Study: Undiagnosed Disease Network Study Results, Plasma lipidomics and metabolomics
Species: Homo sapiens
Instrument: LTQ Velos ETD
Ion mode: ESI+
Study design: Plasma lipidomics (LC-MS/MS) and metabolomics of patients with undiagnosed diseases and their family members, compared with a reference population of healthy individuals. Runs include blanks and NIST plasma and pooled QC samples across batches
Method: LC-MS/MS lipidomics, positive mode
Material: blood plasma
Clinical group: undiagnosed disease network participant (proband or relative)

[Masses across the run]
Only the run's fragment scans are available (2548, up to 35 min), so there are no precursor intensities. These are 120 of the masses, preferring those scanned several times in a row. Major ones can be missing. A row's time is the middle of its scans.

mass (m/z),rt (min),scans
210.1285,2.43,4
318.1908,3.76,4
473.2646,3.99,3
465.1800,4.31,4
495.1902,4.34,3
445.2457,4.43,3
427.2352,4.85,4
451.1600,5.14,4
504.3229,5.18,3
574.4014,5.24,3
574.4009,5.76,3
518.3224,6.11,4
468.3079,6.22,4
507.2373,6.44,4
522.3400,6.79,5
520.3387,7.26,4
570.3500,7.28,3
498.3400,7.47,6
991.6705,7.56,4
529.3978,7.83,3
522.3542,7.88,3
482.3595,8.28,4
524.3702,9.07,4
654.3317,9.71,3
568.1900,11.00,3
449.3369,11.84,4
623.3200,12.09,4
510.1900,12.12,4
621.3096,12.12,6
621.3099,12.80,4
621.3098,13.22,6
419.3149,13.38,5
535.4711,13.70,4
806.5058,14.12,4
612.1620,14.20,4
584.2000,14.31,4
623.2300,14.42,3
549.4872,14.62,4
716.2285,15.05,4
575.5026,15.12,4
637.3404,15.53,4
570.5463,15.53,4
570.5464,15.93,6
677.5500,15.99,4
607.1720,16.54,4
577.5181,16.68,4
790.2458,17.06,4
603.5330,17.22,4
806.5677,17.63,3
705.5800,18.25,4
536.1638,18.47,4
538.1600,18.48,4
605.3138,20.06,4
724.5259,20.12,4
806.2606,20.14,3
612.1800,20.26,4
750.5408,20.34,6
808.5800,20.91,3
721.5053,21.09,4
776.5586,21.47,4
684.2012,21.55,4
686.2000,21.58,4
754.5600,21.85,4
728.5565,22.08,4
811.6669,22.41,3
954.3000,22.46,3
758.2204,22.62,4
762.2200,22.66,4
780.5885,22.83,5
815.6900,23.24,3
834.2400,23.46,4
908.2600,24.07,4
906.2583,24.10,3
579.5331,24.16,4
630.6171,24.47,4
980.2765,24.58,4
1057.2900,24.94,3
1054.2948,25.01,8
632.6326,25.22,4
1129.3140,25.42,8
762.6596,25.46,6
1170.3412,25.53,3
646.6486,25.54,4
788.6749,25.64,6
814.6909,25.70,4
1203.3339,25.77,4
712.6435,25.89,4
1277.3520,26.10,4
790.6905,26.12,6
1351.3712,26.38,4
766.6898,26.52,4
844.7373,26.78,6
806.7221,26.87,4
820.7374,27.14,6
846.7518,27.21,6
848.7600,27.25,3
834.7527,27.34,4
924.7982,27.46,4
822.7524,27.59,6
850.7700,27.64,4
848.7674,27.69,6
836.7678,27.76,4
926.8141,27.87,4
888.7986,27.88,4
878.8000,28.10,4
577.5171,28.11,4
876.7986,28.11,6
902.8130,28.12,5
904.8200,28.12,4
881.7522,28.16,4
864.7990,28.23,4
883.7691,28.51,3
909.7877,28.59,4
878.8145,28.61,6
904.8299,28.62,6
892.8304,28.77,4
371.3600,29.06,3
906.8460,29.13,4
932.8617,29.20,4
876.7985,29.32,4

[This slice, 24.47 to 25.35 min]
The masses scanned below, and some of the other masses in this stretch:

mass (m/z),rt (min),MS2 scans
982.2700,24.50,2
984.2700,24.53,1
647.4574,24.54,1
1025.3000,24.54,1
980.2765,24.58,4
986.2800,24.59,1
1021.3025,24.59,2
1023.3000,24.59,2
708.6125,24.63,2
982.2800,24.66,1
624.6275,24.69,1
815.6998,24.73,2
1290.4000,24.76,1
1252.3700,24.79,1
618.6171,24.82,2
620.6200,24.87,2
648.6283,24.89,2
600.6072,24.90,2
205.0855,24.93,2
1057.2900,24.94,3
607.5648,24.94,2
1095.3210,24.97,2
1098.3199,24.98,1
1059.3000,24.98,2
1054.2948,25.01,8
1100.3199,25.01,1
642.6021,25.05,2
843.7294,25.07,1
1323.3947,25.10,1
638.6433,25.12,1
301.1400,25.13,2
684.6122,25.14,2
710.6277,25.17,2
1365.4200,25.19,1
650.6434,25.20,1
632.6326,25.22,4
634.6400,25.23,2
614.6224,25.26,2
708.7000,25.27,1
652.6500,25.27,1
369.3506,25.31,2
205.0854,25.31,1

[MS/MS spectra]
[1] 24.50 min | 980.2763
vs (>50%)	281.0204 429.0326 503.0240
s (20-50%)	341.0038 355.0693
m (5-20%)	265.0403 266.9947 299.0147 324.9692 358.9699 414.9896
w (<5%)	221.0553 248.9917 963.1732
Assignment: Likely siloxane background ion. This scan alone may not settle the call.

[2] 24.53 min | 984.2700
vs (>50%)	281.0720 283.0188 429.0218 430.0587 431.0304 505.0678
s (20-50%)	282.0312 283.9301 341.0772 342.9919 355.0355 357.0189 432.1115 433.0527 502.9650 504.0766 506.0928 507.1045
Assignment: Likely siloxane background ion. This scan alone may not settle the call.

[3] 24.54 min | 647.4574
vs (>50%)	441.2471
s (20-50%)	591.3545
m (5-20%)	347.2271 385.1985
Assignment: Tentative composition C42H64O3P+. This scan alone may not settle the call. Some main peaks are unassigned, so the spectrum may be mixed.

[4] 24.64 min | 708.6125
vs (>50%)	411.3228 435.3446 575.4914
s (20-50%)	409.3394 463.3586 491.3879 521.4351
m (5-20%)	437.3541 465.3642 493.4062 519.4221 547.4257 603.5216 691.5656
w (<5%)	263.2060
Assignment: Tentative composition C43H82NO6+. Some main peaks are unassigned, so the spectrum may be mixed.

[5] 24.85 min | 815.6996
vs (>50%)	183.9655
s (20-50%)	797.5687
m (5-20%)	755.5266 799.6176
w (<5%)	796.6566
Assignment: Tentative composition C47H96N2O6P+. This scan alone may not settle the call.

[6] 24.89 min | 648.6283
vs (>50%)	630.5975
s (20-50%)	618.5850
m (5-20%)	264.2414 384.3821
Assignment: Likely inorganic or metal-containing ion.

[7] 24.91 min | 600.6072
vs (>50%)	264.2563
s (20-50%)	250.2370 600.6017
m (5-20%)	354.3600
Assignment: Tentative composition C41H78NO+. This scan alone may not settle the call. Some main peaks are unassigned, so the spectrum may be mixed.

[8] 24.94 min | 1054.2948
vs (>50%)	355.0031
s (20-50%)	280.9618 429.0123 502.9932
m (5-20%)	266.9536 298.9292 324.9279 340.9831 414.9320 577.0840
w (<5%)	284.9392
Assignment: Likely siloxane background ion. This scan alone may not settle the call.

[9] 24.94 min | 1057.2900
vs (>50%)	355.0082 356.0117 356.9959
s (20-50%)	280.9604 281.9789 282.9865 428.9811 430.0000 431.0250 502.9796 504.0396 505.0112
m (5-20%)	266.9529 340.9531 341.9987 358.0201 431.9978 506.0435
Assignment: Likely siloxane background ion. This scan alone may not settle the call.

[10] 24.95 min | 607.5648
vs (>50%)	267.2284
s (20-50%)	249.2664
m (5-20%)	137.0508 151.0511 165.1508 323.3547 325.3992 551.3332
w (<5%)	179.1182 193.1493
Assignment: Ion formula C39H75O4+; adduct and structure open. This scan alone may not settle the call.

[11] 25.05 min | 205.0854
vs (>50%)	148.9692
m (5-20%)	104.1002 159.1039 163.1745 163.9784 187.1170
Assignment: Tentative composition C12H13O3+. This scan alone may not settle the call. Some main peaks are unassigned, so the spectrum may be mixed.

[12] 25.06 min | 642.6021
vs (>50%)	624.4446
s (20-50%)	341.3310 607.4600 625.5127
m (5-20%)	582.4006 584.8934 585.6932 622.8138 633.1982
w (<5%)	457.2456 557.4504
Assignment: Tentative composition C39H80NO5+.

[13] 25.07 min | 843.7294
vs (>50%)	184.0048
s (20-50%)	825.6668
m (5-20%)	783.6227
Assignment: Tentative composition C49H100N2O6P+. This scan alone may not settle the call.

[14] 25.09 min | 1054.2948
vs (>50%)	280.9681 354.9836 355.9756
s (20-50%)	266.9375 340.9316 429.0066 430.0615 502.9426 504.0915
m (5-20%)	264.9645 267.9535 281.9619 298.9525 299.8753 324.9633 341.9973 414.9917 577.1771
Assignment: Likely siloxane background ion. This scan alone may not settle the call.

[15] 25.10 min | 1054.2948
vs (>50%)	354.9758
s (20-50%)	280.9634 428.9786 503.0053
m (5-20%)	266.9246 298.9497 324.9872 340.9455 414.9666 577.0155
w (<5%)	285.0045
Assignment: Likely siloxane background ion. This scan alone may not settle the call.

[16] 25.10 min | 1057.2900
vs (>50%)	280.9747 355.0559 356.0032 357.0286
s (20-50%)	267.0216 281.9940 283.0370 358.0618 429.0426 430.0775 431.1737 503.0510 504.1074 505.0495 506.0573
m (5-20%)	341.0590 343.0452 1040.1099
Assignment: Likely siloxane background ion. This scan alone may not settle the call.

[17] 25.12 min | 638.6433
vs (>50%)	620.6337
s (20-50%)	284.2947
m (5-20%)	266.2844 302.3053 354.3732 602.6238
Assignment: Likely the lipid Cer 41:0;O2 (C41H83NO3, [M+H]+).
Peak formulas, by exact mass:
  266.2844: C18H36N+
  284.2947: C18H38NO+
  302.3053: C18H40NO2+
  354.3732: C23H48NO+
  602.6238: C41H80NO+ (2 H2O lost)
  620.6337: C41H82NO2+ (H2O lost)

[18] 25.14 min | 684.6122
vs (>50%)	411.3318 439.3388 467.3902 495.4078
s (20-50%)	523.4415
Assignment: Tentative composition C41H82NO6+. Some main peaks are unassigned, so the spectrum may be mixed.

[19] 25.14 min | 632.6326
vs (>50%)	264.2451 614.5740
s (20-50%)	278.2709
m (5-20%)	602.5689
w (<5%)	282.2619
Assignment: Tentative composition C42H82NO2+. This scan alone may not settle the call. Some main peaks are unassigned, so the spectrum may be mixed.

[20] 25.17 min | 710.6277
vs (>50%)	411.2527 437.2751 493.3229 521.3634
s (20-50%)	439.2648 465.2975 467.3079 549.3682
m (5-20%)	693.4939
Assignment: Ion formula C43H84NO6+; adduct and structure open. This scan alone may not settle the call. Some main peaks are unassigned, so the spectrum may be mixed.

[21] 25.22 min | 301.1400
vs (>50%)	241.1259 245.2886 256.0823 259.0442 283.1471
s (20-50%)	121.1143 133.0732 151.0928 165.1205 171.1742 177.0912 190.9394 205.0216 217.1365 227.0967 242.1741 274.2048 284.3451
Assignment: Ion formula C16H22NaO4+; adduct and structure open. This ion alone may not settle the call.

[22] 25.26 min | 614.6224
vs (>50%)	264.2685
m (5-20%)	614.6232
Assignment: Likely the lipid Cer 42:1;O2 (C42H83NO3, [M+H-2H2O]+).
Peak formulas, by exact mass:
  264.2685: C18H34N+
  614.6232: C42H80NO+ (precursor)

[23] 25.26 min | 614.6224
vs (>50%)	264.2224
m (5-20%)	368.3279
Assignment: Ion formula C42H80NO+; adduct and structure open. This scan alone may not settle the call. Some main peaks are unassigned, so the spectrum may be mixed.

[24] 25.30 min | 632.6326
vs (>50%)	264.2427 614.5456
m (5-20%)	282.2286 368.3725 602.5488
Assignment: Ion formula C42H82NO2+; adduct and structure open. This scan alone may not settle the call. Some main peaks are unassigned, so the spectrum may be mixed.

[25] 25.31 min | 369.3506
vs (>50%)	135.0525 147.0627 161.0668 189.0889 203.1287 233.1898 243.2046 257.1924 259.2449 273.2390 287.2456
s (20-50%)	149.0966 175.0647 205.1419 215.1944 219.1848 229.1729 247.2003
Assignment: Tentative composition C27H45+. This scan alone may not settle the call. Some main peaks are unassigned, so the spectrum may be mixed.

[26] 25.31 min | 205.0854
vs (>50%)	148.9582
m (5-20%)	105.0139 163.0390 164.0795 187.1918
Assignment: Tentative composition C12H13O3+. This scan alone may not settle the call. Some main peaks are unassigned, so the spectrum may be mixed.

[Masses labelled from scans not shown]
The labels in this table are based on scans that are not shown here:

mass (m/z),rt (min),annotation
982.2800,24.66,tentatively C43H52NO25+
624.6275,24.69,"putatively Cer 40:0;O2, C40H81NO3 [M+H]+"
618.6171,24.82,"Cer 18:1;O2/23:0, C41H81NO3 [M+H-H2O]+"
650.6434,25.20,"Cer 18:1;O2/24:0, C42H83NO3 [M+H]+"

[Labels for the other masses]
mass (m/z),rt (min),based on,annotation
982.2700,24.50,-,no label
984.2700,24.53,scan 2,probably a siloxane background ion
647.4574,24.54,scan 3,tentatively C42H64O3P+ (the spectrum may be mixed)
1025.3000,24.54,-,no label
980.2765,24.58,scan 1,probably a siloxane background ion
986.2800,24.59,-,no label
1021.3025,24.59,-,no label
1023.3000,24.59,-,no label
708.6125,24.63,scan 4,tentatively C43H82NO6+ (the spectrum may be mixed)
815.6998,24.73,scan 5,tentatively C47H96N2O6P+
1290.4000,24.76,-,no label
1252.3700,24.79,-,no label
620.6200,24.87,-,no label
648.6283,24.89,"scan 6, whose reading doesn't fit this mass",no label
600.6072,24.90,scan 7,tentatively C41H78NO+ (the spectrum may be mixed)
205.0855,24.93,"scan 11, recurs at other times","tentatively C12H13O3+ (the spectrum may be mixed) (perhaps background, or a peak's tail)"
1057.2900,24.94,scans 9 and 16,probably a siloxane background ion
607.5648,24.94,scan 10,probably C39H75O4+
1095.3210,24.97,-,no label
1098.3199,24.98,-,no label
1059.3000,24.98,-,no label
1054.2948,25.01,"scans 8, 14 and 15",probably a siloxane background ion
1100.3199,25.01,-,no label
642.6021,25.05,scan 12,tentatively C39H80NO5+
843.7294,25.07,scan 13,tentatively C49H100N2O6P+
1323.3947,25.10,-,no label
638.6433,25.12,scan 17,"likely Cer 41:0;O2, C41H83NO3 [M+H]+"
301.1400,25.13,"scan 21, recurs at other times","probably C16H22NaO4+ (perhaps background, or a peak's tail)"
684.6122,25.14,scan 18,tentatively C41H82NO6+ (the spectrum may be mixed)
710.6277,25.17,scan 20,probably C43H84NO6+ (the spectrum may be mixed)
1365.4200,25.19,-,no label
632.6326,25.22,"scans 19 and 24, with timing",probably [M+H-H2O]+ of the molecule that gives 650.6434 (Cer 18:1;O2/24:0)
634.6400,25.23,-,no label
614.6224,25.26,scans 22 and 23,"likely Cer 42:1;O2, C42H83NO3 [M+H-2H2O]+"
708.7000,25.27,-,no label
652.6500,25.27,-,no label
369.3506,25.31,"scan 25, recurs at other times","tentatively C27H45+ (the spectrum may be mixed) (perhaps background, or a peak's tail)"
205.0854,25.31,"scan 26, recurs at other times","tentatively C12H13O3+ (the spectrum may be mixed) (perhaps background, or a peak's tail)"

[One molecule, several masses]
- At 25.20 min, 2 masses probably come from one molecule, Cer 18:1;O2/24:0 (C42H83NO3): 650.6434 [M+H]+ and 632.6326 [M+H-H2O]+.